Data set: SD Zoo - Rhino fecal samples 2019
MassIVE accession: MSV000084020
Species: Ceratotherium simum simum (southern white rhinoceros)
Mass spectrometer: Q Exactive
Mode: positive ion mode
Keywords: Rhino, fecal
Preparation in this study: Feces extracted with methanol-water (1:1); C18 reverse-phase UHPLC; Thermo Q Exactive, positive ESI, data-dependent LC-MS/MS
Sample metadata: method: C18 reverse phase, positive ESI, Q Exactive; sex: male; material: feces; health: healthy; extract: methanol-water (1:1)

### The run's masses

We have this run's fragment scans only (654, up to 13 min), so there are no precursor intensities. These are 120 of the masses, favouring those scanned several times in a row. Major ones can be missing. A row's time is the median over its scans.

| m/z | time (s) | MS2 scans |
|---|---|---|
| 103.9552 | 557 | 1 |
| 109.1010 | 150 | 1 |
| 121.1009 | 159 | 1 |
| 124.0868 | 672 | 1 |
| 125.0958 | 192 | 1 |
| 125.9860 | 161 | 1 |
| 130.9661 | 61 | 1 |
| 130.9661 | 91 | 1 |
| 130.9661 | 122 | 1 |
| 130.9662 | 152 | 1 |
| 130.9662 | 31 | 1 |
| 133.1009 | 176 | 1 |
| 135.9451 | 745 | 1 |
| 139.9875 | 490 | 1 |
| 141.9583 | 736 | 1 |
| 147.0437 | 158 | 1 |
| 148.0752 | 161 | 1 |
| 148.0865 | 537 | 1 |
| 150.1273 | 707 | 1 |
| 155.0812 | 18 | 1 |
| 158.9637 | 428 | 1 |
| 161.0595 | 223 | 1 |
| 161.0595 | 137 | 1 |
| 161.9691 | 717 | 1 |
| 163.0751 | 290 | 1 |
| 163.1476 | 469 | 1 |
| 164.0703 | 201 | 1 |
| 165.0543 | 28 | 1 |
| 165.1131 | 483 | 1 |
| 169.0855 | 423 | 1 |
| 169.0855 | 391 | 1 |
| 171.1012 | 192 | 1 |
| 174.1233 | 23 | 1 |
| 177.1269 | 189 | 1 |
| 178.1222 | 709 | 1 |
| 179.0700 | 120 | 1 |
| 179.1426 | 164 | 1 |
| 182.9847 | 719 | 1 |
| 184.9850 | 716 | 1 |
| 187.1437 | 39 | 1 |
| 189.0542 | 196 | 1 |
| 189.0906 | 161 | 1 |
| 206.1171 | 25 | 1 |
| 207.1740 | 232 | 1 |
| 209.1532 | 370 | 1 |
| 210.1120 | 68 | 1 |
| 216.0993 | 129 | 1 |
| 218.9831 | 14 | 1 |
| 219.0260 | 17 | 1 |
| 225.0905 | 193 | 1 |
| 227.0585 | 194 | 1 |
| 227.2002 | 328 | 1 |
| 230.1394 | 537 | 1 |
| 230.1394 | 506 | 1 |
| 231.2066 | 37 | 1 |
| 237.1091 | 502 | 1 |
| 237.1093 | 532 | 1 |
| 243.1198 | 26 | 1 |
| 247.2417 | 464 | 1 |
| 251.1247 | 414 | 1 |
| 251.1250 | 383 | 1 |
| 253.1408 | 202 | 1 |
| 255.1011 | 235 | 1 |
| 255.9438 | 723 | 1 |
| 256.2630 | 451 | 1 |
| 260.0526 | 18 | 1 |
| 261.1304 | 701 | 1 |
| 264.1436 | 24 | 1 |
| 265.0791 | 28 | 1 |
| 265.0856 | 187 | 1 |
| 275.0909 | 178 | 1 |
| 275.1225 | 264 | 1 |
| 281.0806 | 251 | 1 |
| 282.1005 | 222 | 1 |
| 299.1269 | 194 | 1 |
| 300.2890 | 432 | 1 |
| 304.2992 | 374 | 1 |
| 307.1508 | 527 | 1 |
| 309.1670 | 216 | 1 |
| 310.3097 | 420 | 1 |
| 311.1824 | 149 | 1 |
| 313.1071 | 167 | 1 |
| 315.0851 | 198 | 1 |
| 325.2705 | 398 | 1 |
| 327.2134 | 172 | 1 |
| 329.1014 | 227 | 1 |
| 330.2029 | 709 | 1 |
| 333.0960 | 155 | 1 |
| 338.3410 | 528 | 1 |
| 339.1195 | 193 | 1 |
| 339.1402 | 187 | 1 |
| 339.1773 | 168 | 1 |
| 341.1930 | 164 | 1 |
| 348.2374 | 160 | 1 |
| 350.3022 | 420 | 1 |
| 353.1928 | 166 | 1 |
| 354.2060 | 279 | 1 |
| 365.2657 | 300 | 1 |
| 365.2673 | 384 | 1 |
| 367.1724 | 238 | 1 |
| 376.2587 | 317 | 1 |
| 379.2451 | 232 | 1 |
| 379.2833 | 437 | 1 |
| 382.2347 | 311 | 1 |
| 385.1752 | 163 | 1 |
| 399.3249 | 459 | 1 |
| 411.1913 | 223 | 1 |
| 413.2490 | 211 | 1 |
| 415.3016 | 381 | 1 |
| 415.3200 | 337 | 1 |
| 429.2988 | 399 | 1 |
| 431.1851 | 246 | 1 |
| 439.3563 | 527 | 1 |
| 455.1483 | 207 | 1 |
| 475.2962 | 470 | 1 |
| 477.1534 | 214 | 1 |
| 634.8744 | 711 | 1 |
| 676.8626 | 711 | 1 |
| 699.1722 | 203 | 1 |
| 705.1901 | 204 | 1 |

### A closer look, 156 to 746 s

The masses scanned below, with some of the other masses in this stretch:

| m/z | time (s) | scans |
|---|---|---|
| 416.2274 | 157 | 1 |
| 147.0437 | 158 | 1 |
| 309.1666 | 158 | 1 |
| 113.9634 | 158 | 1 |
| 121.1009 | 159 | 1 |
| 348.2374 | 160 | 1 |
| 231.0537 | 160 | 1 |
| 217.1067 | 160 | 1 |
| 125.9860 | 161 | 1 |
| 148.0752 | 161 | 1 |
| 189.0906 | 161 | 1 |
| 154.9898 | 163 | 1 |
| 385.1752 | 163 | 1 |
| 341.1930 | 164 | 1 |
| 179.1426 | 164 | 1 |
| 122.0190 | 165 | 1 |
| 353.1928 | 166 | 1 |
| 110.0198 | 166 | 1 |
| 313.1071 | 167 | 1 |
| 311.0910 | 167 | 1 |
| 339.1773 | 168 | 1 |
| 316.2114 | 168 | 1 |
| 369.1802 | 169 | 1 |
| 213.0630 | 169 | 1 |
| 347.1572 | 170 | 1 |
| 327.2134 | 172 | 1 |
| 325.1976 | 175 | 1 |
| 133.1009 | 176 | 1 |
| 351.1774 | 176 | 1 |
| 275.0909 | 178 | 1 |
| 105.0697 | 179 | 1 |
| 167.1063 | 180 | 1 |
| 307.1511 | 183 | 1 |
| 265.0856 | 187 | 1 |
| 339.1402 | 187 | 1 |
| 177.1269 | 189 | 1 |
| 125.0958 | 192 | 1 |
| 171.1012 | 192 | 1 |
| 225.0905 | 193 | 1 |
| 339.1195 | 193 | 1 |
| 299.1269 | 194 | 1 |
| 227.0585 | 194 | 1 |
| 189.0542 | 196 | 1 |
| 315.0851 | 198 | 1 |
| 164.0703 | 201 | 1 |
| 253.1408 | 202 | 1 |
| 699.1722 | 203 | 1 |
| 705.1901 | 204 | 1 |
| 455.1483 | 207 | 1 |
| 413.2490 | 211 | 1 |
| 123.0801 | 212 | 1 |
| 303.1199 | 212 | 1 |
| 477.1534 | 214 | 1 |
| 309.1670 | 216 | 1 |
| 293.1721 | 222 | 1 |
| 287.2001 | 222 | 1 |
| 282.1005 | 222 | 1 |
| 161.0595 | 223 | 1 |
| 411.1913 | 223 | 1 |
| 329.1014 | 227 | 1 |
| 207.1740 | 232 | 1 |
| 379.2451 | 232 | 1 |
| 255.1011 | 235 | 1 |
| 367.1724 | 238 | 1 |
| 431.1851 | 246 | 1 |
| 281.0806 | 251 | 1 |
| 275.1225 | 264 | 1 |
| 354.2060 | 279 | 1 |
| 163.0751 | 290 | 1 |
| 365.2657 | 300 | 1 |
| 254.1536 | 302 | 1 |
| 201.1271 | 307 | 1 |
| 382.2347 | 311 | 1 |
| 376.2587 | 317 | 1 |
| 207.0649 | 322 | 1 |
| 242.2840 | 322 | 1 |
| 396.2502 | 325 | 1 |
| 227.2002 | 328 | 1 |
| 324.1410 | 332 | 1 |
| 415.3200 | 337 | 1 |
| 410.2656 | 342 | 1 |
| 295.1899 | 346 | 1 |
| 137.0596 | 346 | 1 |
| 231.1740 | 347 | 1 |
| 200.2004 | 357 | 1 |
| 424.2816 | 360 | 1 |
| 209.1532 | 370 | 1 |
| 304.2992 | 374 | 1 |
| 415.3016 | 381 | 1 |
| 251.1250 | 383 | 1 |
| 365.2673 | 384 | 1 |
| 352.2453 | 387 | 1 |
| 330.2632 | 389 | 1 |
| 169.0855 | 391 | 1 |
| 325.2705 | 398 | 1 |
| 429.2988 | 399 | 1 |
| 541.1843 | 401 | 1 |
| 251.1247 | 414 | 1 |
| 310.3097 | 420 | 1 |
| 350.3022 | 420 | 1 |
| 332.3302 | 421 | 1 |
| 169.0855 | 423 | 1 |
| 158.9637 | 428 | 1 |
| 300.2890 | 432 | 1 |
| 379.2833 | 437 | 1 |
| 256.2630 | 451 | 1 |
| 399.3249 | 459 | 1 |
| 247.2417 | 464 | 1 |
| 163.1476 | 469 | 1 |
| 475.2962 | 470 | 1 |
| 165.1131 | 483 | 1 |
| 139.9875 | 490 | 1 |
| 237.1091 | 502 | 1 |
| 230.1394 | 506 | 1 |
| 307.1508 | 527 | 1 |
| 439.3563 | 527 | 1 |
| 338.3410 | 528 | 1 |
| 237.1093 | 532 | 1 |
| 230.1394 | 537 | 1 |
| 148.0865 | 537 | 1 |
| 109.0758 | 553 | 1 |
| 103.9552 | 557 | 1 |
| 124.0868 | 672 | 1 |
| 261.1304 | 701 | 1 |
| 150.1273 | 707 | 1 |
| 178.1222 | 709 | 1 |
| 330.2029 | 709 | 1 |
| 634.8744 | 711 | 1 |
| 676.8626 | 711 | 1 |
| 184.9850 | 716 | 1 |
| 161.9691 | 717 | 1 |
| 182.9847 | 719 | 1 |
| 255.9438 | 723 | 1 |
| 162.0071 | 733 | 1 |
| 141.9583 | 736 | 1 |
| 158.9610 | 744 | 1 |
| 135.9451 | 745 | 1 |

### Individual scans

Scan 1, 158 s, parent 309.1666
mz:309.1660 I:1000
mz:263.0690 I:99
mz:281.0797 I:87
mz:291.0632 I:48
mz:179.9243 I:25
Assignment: The ion is C15H26NaO5+. Another ion of the same compound would help confirm this.

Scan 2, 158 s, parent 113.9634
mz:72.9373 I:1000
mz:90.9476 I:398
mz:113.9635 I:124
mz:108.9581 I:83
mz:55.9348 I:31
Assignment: Likely iron adduct ion: FeC2H4NO+.

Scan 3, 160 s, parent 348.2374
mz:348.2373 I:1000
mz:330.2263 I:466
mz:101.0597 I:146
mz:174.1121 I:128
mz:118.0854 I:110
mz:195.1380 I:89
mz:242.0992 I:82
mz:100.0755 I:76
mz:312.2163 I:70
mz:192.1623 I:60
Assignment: Ion formula probably C17H34NO6+.
Fragment ions:
- 348.2373: C17H34NO6+ (precursor)
- 330.2263: C17H32NO5+ (loss of H2O)
- 312.2163: C17H30NO4+ (loss of 2 H2O)
- 174.1121: C8H16NO3+ (loss of C9H18O3)
- 118.0854: C5H12NO2+
- 101.0597: C5H9O2+
- 100.0755: C5H10NO+

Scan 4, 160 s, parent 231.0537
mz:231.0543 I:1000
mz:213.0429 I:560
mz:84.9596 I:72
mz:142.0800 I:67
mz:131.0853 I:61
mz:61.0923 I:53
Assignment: Likely metal adduct ion. This scan alone may not settle the call.

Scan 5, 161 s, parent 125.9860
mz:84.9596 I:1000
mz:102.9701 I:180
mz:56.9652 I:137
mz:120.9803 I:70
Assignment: Likely calcium adduct ion: CaC3H4NO2+.

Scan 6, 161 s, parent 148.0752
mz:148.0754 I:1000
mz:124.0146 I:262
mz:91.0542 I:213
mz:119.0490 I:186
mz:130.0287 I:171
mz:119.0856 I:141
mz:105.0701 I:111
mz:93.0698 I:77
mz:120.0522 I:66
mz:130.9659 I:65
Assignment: Ion formula probably C9H10NO+.

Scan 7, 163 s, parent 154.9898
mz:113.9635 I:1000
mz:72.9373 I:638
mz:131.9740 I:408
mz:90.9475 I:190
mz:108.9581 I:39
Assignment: Likely inorganic or metal-containing ion.

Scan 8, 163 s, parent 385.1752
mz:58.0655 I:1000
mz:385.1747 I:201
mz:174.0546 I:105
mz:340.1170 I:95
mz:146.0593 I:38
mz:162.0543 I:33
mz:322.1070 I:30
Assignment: Ion formula probably C21H25N2O5+.
Fragment ions:
- 385.1747: C21H25N2O5+ (precursor)
- 340.1170: C19H18NO5+ (loss of C2H7N)
- 174.0546: C10H8NO2+
- 58.0655: C3H8N+

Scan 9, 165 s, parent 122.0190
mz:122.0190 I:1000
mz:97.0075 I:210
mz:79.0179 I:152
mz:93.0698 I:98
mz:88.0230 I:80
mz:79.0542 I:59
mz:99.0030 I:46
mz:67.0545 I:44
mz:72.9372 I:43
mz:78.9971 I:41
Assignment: No confident formula. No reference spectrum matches.

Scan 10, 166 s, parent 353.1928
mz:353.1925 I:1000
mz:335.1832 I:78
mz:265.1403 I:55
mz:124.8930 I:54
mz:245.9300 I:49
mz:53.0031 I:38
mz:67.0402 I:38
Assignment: Ion formula probably C17H30NaO6+.

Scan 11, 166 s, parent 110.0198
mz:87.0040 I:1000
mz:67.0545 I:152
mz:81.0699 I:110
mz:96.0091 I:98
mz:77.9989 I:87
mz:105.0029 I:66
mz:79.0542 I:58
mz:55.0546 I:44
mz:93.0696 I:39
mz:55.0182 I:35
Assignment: Likely inorganic or metal-containing ion. This scan alone may not settle the call.

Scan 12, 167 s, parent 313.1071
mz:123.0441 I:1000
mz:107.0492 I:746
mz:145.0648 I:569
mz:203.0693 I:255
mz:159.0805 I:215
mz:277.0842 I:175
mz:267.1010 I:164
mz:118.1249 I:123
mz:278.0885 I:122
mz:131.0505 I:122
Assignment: Ion C18H17O5+, likely [M+H]+ of C18H16O5; structure open.
Fragment ions:
- 267.1010: C17H15O3+ (loss of CH2O2)
- 203.0693: C12H11O3+ (loss of C6H6O2)
- 159.0805: C11H11O+ (loss of C7H6O4)
- 145.0648: C10H9O+ (loss of C8H8O4)
- 123.0441: C7H7O2+ (loss of C11H10O3)
- 107.0492: C7H7O+

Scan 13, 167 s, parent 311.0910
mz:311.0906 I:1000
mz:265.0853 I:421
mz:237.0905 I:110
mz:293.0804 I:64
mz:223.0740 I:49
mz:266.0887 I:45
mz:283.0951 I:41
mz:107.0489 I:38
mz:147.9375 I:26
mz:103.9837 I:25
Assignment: Ion C18H15O5+, likely [M+H]+ of C18H14O5; structure open.
Fragment ions:
- 311.0906: C18H15O5+ (precursor)
- 293.0804: C18H13O4+ (loss of H2O)
- 265.0853: C17H13O3+ (loss of CH2O2)
- 237.0905: C16H13O2+ (loss of C2H2O3)
- 107.0489: C7H7O+

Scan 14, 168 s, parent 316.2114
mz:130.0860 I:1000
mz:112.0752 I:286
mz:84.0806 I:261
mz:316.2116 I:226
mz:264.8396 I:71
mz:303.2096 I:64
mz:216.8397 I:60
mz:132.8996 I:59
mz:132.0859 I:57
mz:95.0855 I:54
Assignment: Ion C16H30NO5+, likely [M+H]+ of C16H29NO5; structure open.
Fragment ions:
- 316.2116: C16H30NO5+ (precursor)
- 130.0860: C6H12NO2+ (loss of C10H18O3)
- 112.0752: C6H10NO+
- 95.0855: C7H11+
- 84.0806: C5H10N+

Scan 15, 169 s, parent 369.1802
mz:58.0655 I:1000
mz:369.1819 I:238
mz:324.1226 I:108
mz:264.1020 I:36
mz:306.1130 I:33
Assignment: Ion C21H25N2O4+, likely [M+H]+ of C21H24N2O4; structure open.
Fragment ions:
- 369.1819: C21H25N2O4+ (precursor)
- 324.1226: C19H18NO4+ (loss of C2H7N)
- 58.0655: C3H8N+

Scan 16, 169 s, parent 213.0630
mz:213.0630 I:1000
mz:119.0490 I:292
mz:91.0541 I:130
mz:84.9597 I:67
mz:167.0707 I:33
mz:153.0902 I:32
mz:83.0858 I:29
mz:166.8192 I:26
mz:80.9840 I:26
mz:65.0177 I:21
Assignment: Ion C10H10N2NaO2+, likely [M+Na]+ of C10H10N2O2; structure open. Another ion of the same compound would help confirm this.
Fragment ions:
- 213.0630: C10H10N2NaO2+ (precursor)
- 119.0490: C8H7O+ (loss of C2H3N2NaO)
- 91.0541: C7H7+ (loss of C3H3N2NaO2)

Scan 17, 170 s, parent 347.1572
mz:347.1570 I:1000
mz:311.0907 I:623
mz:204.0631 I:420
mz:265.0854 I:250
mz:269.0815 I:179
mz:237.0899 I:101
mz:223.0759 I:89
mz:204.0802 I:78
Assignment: Ion formula probably C16H24N2NaO5+. Another ion of the same compound would help confirm this.

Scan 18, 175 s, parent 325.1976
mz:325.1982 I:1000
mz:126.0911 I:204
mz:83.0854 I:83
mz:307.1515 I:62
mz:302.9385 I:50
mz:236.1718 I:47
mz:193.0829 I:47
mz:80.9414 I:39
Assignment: Fragments with one fitting formula: 83.0854 C6H11+. No confident formula. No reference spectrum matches.

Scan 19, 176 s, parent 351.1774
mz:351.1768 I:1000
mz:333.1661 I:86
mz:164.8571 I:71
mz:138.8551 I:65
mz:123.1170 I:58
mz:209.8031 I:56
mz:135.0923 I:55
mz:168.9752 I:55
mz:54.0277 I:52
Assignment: Ion formula probably C17H28NaO6+. This scan alone may not settle the call.

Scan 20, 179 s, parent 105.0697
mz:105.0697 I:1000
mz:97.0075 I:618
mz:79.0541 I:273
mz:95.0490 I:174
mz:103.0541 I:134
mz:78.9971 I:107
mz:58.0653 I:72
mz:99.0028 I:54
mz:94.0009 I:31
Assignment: The ion is C8H9+.

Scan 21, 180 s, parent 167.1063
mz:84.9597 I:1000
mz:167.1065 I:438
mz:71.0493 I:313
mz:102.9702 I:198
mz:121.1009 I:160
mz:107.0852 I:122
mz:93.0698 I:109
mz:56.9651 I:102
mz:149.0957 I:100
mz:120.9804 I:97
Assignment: The ion is C10H15O2+.

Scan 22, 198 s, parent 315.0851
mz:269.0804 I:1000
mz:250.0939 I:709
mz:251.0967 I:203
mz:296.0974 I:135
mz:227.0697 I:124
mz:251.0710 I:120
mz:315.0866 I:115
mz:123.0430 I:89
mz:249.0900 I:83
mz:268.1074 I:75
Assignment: Losses from the precursor: CH2O2 to 269.0804. No confident formula. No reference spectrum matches.

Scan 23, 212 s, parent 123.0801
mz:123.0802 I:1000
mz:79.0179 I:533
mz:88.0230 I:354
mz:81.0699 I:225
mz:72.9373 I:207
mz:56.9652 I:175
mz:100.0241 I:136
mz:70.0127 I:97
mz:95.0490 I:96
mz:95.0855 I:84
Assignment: Ion C8H11O+, likely [M+H]+ of C8H10O; structure open.

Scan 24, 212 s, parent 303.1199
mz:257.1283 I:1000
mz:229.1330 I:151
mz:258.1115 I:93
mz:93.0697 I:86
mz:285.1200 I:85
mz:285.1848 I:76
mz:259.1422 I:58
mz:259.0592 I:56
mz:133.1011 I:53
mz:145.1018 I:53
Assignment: Fragments with one fitting formula: 133.1011 C10H13+, 93.0697 C7H9+. No confident formula. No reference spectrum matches.

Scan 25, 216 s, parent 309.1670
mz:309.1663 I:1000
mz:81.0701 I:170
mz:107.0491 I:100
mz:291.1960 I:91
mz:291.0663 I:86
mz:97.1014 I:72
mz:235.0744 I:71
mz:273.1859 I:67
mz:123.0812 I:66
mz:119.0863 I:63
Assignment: Fragments with one fitting formula: 107.0491 C7H7O+, 97.1014 C7H13+, 81.0701 C6H9+. No confident formula. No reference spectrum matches.

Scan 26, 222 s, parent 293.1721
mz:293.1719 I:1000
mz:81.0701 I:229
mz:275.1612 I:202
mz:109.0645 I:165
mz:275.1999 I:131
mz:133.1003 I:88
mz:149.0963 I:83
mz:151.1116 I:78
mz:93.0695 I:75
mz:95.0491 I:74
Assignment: Ion formula probably C15H26NaO4+. This scan alone may not settle the call.
Fragment ions:
- 293.1719: C15H26NaO4+ (precursor)
- 275.1612: C15H24NaO3+ (loss of H2O)
- 151.1116: C10H15O+ (loss of C5H11NaO3)
- 149.0963: C10H13O+
- 133.1003: C10H13+
- 109.0645: C7H9O+ (loss of C8H17NaO3)
- 95.0491: C6H7O+ (loss of C9H19NaO3)
- 93.0695: C7H9+
- 81.0701: C6H9+

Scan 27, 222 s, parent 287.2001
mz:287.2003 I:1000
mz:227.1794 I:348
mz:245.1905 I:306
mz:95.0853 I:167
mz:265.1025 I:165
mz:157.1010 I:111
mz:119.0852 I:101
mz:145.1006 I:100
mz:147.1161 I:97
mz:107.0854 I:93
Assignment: The ion is C19H27O2+.
Fragment ions:
- 287.2003: C19H27O2+ (precursor)
- 245.1905: C17H25O+ (loss of C2H2O)
- 227.1794: C17H23+ (loss of C2H4O2)
- 157.1010: C12H13+ (loss of C7H14O2)
- 147.1161: C11H15+ (loss of C8H12O2)
- 145.1006: C11H13+ (loss of C8H14O2)
- 119.0852: C9H11+ (loss of C10H16O2)
- 107.0854: C8H11+ (loss of C11H16O2)
- 95.0853: C7H11+ (loss of C12H16O2)

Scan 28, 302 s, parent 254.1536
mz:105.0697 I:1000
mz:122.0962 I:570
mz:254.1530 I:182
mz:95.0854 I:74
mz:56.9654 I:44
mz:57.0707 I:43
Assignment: Ion C17H20NO+, likely [M+H]+ of C17H19NO; structure open. Class: Fatty Acyls.
Fragment ions:
- 254.1530: C17H20NO+ (precursor)
- 122.0962: C8H12N+ (loss of C9H8O)
- 105.0697: C8H9+ (loss of C9H11NO)
- 95.0854: C7H11+ (loss of C10H9NO)
- 57.0707: C4H9+ (loss of C13H11NO)

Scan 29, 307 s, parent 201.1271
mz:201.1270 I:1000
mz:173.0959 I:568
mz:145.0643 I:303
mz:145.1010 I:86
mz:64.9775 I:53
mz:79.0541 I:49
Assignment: The ion is C14H17O+.
Possible structures for C14H18O2 [M+H-H2O]+ (probability):
- 3-(4-ethoxyphenyl)cyclohex-2-en-1-ol, CCOc1ccc(C2=CC(O)CCC2)cc1: 0.09
- cyclopenten-1-yl-(4-ethoxyphenyl)methanol, CCOc1ccc(C(O)C2=CCCC2)cc1: 0.05
- 6-(4-ethoxyphenyl)bicyclo[3.1.0]hexan-6-ol, CCOc1ccc(C2(O)C3CCCC32)cc1: 0.03
- 1-(4-ethoxyphenyl)cyclohex-2-en-1-ol, CCOc1ccc(C2(O)C=CCCC2)cc1: 0.03
- something else: 0.80
Fragment ions:
- 201.1270: C14H17O+ (precursor)
- 173.0959: C12H13O+ (loss of C2H4)
- 145.1010: C11H13+ (loss of C3H4O)
- 145.0643: C10H9O+ (loss of C4H8)
- 79.0541: C6H7+ (loss of C8H10O)

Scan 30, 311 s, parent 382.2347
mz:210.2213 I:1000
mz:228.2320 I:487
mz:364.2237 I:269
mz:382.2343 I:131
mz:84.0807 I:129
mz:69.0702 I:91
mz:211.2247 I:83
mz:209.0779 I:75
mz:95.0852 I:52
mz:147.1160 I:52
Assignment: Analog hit: LPE O-16:1 | [M+H]+ | delta -56.0626 | -C4H8. Formula C17H36NO6P, [M+H]+. Reads as C4H8 fewer (shorter chain). The link is tentative.
Fragment ions:
- 382.2343: C17H37NO6P+ (precursor)
- 364.2237: C17H35NO5P+ (loss of H2O)
- 228.2320: C14H30NO+ (loss of C3H7O5P)
- 210.2213: C14H28N+ (loss of C3H9O6P)
- 95.0852: C7H11+
- 84.0807: C5H10N+
- 69.0702: C5H9+

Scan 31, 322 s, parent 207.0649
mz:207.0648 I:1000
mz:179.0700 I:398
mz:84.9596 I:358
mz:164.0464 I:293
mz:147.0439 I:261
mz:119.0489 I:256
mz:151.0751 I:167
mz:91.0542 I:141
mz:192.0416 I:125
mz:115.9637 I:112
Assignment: Ion C11H11O4+, likely [M+H]+ of C11H10O4; structure open.
Fragment ions:
- 207.0648: C11H11O4+ (precursor)
- 192.0416: C10H8O4+•
- 179.0700: C10H11O3+ (loss of CO)
- 164.0464: C9H8O3+•
- 151.0751: C9H11O2+ (loss of C2O2)
- 147.0439: C9H7O2+ (loss of C2H4O2)
- 119.0489: C8H7O+ (loss of C3H4O3)
- 91.0542: C7H7+ (loss of C4H4O4)

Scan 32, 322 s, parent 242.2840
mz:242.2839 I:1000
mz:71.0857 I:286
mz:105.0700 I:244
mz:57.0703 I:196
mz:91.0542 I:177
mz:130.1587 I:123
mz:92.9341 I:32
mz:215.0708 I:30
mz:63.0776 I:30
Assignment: The ion is C16H36N+. Class: Organonitrogen compounds.
Fragment ions:
- 242.2839: C16H36N+ (precursor)
- 130.1587: C8H20N+ (loss of C8H16)
- 71.0857: C5H11+ (loss of C11H25N)
- 57.0703: C4H9+ (loss of C12H27N)

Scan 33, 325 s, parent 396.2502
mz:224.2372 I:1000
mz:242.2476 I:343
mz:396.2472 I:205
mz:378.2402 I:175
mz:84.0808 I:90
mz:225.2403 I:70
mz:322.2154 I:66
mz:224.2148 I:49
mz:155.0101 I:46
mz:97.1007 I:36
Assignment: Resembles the [M+H]+ spectrum of LPE O-16:1 (m/z 438.2979); the precursor differs by -C3H6. Ion C18H39NO6P+, neutral C18H38NO6P. Suggests C3H6 fewer (shorter chain). The link is tentative.
Fragment ions:
- 396.2472: C18H39NO6P+ (precursor)
- 378.2402: C18H37NO5P+ (loss of H2O)
- 242.2476: C15H32NO+ (loss of C3H7O5P)
- 224.2372: C15H30N+ (loss of C3H9O6P)
- 155.0101: C3H8O5P+
- 97.1007: C7H13+
- 84.0808: C5H10N+

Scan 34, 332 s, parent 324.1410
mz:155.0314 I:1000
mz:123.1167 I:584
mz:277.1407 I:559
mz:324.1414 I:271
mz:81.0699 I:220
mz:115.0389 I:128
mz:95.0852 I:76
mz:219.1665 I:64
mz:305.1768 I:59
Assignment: Ion C14H23NNaO6+, likely [M+Na]+ of C14H23NO6; structure open. Class: Fatty Acyls.
Fragment ions:
- 324.1414: C14H23NNaO6+ (precursor)
- 155.0314: C5H8NaO4+ (loss of C9H15NO2)
- 123.1167: C9H15+
- 115.0389: C5H7O3+
- 95.0852: C7H11+
- 81.0699: C6H9+

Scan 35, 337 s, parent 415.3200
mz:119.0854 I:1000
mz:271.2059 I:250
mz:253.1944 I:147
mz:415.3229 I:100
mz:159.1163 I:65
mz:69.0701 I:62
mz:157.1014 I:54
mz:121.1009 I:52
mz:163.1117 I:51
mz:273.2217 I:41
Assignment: The ion is C27H43O3+.
Fragment ions:
- 415.3229: C27H43O3+ (precursor)
- 273.2217: C19H29O+ (loss of C8H14O2)
- 271.2059: C19H27O+ (loss of C8H16O2)
- 253.1944: C19H25+ (loss of C8H18O3)
- 163.1117: C11H15O+
- 159.1163: C12H15+
- 157.1014: C12H13+
- 121.1009: C9H13+
- 119.0854: C9H11+
- 69.0701: C5H9+

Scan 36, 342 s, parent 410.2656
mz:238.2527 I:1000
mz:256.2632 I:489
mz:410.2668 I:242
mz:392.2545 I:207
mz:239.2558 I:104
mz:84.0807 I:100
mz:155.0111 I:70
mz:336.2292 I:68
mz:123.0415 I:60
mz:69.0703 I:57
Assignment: [M+H]+ of LPE O-14:1, C19H40NO6P.
Fragment ions:
- 410.2668: C19H41NO6P+ (precursor)
- 392.2545: C19H39NO5P+ (loss of H2O)
- 336.2292: C16H35NO4P+ (loss of C3H6O2)
- 256.2632: C16H34NO+ (loss of C3H7O5P)
- 238.2527: C16H32N+ (loss of C3H9O6P)
- 155.0111: C3H8O5P+
- 84.0807: C5H10N+
- 69.0703: C5H9+

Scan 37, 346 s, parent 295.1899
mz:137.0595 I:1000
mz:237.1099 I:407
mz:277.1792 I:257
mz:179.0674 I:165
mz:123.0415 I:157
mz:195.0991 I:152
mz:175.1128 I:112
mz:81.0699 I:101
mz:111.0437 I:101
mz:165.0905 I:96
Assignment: The ion is C17H27O4+.
Fragment ions:
- 277.1792: C17H25O3+ (loss of H2O)
- 165.0905: C10H13O2+ (loss of C7H14O2)
- 137.0595: C8H9O2+ (loss of C9H18O2)
- 111.0437: C6H7O2+ (loss of C11H20O2)
- 81.0699: C6H9+

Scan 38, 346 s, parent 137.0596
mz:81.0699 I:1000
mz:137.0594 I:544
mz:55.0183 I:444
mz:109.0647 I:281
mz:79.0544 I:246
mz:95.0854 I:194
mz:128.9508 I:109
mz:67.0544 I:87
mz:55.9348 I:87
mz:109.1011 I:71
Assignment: The ion is C8H9O2+.
Fragment ions:
- 137.0594: C8H9O2+ (precursor)
- 109.0647: C7H9O+ (loss of CO)
- 81.0699: C6H9+ (loss of C2O2)
- 79.0544: C6H7+ (loss of C2H2O2)
- 67.0544: C5H7+ (loss of C3H2O2)
- 55.0183: C3H3O+ (loss of C5H6O)

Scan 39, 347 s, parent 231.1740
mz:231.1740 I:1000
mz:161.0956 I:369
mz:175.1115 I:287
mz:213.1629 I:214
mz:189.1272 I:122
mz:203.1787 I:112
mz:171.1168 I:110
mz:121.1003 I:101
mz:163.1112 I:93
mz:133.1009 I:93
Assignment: The ion is C16H23O+.
Fragment ions:
- 231.1740: C16H23O+ (precursor)
- 213.1629: C16H21+ (loss of H2O)
- 203.1787: C15H23+ (loss of CO)
- 189.1272: C13H17O+ (loss of C3H6)
- 175.1115: C12H15O+ (loss of C4H8)
- 171.1168: C13H15+ (loss of C3H8O)
- 163.1112: C11H15O+ (loss of C5H8)
- 161.0956: C11H13O+ (loss of C5H10)
- 133.1009: C10H13+ (loss of C6H10O)
- 121.1003: C9H13+ (loss of C7H10O)

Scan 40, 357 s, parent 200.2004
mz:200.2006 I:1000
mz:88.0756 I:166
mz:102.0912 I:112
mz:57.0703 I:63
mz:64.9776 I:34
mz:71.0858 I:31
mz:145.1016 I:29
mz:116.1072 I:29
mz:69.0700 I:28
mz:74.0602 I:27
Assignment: Ion C12H26NO+, likely [M+H]+ of C12H25NO; structure open. Class: Fatty Acyls.
Possible structures for C12H25NO [M+H]+ (probability):
- Dodecanamide, CCCCCCCCCCCC(N)=O: 0.38
- N,N-Dimethyldecanamide, CCCCCCCCCC(=O)N(C)C: 0.06
- something else: 0.56
Fragment ions:
- 200.2006: C12H26NO+ (precursor)
- 116.1072: C6H14NO+ (loss of C6H12)
- 102.0912: C5H12NO+ (loss of C7H14)
- 88.0756: C4H10NO+ (loss of C8H16)
- 74.0602: C3H8NO+ (loss of C9H18)
- 71.0858: C5H11+ (loss of C7H15NO)
- 69.0700: C5H9+ (loss of C7H17NO)
- 57.0703: C4H9+ (loss of C8H17NO)

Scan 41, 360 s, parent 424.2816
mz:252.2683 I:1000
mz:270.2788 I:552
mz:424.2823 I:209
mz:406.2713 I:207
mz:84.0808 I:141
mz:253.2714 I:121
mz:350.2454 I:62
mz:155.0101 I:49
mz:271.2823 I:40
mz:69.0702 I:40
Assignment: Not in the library, but it fragments like LPE O-16:1 offset by -14.0157 = -CH2. Ion C20H43NO6P+, neutral C20H42NO6P. Probably one CH2 fewer (demethylated form or lower homolog); the site is not known. The formula is firmer than the structure.
Fragment ions:
- 424.2823: C20H43NO6P+ (precursor)
- 406.2713: C20H41NO5P+ (loss of H2O)
- 350.2454: C17H37NO4P+ (loss of C3H6O2)
- 270.2788: C17H36NO+ (loss of C3H7O5P)
- 252.2683: C17H34N+ (loss of C3H9O6P)
- 155.0101: C3H8O5P+
- 84.0808: C5H10N+
- 69.0702: C5H9+

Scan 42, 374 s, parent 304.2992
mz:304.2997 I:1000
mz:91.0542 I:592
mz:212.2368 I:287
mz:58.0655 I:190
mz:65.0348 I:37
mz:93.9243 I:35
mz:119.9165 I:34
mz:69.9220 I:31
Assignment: The ion is C21H38N+. Class: Benzene and substituted derivatives.
Fragment ions:
- 304.2997: C21H38N+ (precursor)
- 212.2368: C14H30N+ (loss of C7H8)
- 91.0542: C7H7+
- 58.0655: C3H8N+

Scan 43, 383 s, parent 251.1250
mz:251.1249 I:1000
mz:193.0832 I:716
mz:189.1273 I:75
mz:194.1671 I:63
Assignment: The ion is C12H20NaO4+.
Fragment ions:
- 251.1249: C12H20NaO4+ (precursor)
- 193.0832: C9H14NaO3+ (loss of C3H6O)

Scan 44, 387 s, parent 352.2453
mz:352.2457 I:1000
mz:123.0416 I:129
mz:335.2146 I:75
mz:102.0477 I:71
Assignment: Ion formula probably C18H35NNaO4+. This scan alone may not settle the call.

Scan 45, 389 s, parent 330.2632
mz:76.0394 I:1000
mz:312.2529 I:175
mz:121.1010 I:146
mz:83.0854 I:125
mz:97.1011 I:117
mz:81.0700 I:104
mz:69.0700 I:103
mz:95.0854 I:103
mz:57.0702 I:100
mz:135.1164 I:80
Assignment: [M+H]+, C18H35NO4, CCCCCCCCCCCCCC(O)CC(=O)NCC(=O)O, 3-hydroxyhexadecanoyl glycine [level 2] The spectrum does not place double bonds or branches.
Fragment ions:
- 312.2529: C18H34NO3+ (loss of H2O)
- 135.1164: C10H15+
- 121.1010: C9H13+
- 97.1011: C7H13+
- 95.0854: C7H11+
- 83.0854: C6H11+
- 81.0700: C6H9+
- 76.0394: C2H6NO2+
- 69.0700: C5H9+
- 57.0702: C4H9+

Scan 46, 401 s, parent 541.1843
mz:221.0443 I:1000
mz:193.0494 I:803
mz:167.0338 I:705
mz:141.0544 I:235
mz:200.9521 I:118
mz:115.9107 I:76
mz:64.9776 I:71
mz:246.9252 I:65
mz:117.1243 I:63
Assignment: Candidate ion formulas, none certain: C32H29O8+, score 0.76. If right, neutral C32H28O8, [M+H]+. Under C32H29O8+: peaks explained: 221.0443 C11H9O5+, 193.0494 C10H9O4+, 167.0338 C8H7O4+, 141.0544 C7H9O3+. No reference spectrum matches.

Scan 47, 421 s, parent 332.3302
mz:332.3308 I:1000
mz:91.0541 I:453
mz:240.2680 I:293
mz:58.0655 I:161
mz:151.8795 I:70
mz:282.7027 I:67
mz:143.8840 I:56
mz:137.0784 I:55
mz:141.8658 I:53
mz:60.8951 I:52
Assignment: The ion is C23H42N+. This scan alone may not settle the call.
Fragment ions:
- 332.3308: C23H42N+ (precursor)
- 240.2680: C16H34N+ (loss of C7H8)
- 91.0541: C7H7+
- 58.0655: C3H8N+

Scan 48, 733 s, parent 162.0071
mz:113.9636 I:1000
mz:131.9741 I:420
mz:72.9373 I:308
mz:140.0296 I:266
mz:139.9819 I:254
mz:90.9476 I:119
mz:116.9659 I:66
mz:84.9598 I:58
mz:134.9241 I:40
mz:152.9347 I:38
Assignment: Likely inorganic or metal-containing ion.

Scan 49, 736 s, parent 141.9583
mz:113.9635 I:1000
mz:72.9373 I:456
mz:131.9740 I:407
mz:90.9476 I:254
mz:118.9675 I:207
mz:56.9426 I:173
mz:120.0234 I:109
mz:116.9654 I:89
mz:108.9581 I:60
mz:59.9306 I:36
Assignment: Likely inorganic or metal-containing ion.

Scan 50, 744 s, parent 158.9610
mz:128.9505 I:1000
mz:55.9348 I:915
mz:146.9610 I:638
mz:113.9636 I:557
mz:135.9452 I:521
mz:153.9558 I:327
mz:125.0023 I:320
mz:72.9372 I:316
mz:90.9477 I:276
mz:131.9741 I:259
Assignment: Likely inorganic or metal-containing ion.

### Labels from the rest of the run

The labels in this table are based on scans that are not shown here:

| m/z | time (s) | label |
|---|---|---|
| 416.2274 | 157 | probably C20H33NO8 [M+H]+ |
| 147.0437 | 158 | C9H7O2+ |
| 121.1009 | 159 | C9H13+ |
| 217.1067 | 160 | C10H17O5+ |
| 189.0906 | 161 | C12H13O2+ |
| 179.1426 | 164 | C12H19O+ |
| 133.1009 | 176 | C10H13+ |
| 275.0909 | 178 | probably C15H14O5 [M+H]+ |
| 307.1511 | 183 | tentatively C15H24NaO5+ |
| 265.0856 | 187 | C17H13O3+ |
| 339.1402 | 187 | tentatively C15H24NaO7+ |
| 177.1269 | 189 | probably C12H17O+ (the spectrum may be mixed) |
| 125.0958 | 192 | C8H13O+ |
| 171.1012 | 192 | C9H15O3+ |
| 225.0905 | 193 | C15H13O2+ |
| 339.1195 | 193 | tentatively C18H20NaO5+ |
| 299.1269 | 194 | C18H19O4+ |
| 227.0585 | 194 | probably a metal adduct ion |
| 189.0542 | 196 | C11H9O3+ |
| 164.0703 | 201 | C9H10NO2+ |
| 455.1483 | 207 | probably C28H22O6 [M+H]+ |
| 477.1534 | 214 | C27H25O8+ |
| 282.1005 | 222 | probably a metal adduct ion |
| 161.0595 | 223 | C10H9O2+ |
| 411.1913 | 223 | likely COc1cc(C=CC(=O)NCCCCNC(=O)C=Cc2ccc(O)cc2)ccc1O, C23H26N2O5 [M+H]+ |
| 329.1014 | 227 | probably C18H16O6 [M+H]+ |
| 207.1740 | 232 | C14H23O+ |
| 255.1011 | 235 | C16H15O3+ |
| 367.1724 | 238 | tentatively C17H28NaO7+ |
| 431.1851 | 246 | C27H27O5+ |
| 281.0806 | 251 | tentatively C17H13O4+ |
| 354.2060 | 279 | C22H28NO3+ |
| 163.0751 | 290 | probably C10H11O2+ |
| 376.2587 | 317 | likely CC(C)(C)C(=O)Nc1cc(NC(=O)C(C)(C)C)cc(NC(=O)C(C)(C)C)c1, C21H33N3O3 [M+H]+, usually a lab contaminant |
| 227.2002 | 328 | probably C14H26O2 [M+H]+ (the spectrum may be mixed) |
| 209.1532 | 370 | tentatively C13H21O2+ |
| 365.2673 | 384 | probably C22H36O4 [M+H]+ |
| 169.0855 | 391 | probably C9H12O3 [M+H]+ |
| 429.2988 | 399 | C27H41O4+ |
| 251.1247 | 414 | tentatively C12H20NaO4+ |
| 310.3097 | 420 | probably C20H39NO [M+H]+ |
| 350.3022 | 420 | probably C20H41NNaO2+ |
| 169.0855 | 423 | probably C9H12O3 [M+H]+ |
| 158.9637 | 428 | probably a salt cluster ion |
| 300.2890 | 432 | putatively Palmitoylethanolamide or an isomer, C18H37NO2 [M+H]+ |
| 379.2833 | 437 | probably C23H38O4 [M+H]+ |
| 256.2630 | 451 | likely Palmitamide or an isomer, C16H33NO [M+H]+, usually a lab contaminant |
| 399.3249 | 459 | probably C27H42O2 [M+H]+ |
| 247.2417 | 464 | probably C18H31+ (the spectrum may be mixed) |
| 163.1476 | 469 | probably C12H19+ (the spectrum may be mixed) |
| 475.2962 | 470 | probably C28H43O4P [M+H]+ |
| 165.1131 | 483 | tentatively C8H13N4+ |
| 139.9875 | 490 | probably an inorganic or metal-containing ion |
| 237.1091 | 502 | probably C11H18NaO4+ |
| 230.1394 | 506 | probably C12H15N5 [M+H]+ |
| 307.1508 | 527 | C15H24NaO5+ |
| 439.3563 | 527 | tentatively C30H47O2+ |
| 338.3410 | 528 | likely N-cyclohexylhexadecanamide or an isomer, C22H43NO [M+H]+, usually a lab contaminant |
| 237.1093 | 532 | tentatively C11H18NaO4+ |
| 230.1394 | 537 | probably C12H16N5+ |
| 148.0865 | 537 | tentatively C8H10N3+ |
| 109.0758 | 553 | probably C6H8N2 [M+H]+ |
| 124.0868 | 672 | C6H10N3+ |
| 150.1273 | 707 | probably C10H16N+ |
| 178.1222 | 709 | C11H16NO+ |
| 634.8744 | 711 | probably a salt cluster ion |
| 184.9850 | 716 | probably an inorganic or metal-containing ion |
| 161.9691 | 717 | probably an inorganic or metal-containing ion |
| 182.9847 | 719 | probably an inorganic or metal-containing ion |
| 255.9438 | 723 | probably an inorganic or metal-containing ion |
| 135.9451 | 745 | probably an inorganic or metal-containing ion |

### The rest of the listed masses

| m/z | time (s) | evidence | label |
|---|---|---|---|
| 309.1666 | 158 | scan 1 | probably C15H26NaO5+ |
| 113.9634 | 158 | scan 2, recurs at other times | probably an iron adduct ion (perhaps background, or a peak's tail) |
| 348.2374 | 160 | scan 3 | tentatively C17H34NO6+ |
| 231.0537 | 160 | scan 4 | probably a metal adduct ion |
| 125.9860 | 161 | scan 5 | probably a calcium adduct ion |
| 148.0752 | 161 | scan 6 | tentatively C9H10NO+ |
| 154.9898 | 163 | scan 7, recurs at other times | probably an inorganic or metal-containing ion (perhaps background, or a peak's tail) |
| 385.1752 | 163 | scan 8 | tentatively C21H25N2O5+ |
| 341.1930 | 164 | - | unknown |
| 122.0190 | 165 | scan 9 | unknown |
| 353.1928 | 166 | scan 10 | tentatively C17H30NaO6+ |
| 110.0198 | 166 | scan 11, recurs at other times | probably an inorganic or metal-containing ion (perhaps background, or a peak's tail) |
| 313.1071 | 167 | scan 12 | probably C18H16O5 [M+H]+ |
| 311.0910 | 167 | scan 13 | probably C18H14O5 [M+H]+ |
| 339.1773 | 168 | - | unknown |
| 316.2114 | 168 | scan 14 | probably C16H29NO5 [M+H]+ |
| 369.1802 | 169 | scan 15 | probably C21H24N2O4 [M+H]+ |
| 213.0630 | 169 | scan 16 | probably C10H10N2O2 [M+Na]+ |
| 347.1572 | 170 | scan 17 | tentatively C16H24N2NaO5+ |
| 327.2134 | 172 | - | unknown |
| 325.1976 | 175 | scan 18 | unknown |
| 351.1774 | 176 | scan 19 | tentatively C17H28NaO6+ |
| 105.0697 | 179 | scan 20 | probably C8H9+ |
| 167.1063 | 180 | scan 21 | probably C10H15O2+ |
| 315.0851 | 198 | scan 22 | unknown |
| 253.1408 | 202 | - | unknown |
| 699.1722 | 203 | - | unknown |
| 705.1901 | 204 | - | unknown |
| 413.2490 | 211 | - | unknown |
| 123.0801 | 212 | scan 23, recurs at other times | probably C8H10O [M+H]+ (perhaps background, or a peak's tail) |
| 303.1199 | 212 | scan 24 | unknown |
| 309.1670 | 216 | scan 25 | unknown |
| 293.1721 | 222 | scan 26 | tentatively C15H26NaO4+ |
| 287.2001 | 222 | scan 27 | C19H27O2+ |
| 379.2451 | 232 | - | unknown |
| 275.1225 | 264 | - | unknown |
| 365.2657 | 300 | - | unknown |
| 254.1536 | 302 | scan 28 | probably C17H19NO [M+H]+ |
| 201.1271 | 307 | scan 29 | C14H17O+ |
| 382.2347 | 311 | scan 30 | probably C17H36NO6P [M+H]+ |
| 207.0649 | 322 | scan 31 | probably C11H10O4 [M+H]+ |
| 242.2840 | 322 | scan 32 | C16H36N+ |
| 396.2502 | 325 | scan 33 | probably C18H38NO6P [M+H]+ |
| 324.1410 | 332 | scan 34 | probably C14H23NO6 [M+Na]+ |
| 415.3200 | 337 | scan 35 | C27H43O3+ |
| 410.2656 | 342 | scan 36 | LPE O-14:1, C19H40NO6P [M+H]+ |
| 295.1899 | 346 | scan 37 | C17H27O4+ |
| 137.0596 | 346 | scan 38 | C8H9O2+ |
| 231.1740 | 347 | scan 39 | C16H23O+ |
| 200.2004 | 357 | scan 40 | probably C12H25NO [M+H]+ |
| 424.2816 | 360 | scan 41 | C20H43NO6P+ |
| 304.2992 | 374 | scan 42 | C21H38N+ |
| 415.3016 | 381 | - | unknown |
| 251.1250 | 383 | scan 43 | C12H20NaO4+ |
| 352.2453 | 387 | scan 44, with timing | probably [M+Na]+ of the molecule that gives 330.2632 (putatively 3-hydroxyhexadecanoyl glycine or an isomer) |
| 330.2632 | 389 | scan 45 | putatively 3-hydroxyhexadecanoyl glycine or an isomer, C18H35NO4 [M+H]+ |
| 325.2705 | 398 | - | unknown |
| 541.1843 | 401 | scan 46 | unknown |
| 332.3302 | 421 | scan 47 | probably C23H42N+ |
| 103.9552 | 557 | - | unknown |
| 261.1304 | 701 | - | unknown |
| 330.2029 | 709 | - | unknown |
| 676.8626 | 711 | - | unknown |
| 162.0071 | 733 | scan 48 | probably an inorganic or metal-containing ion |
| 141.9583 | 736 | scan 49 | probably an inorganic or metal-containing ion |
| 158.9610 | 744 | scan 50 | probably an inorganic or metal-containing ion |

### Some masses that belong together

- At 389 s, 2 masses probably come from one molecule, putatively 3-hydroxyhexadecanoyl glycine or an isomer (C18H35NO4): 330.2632 [M+H]+ and 352.2453 [M+Na]+.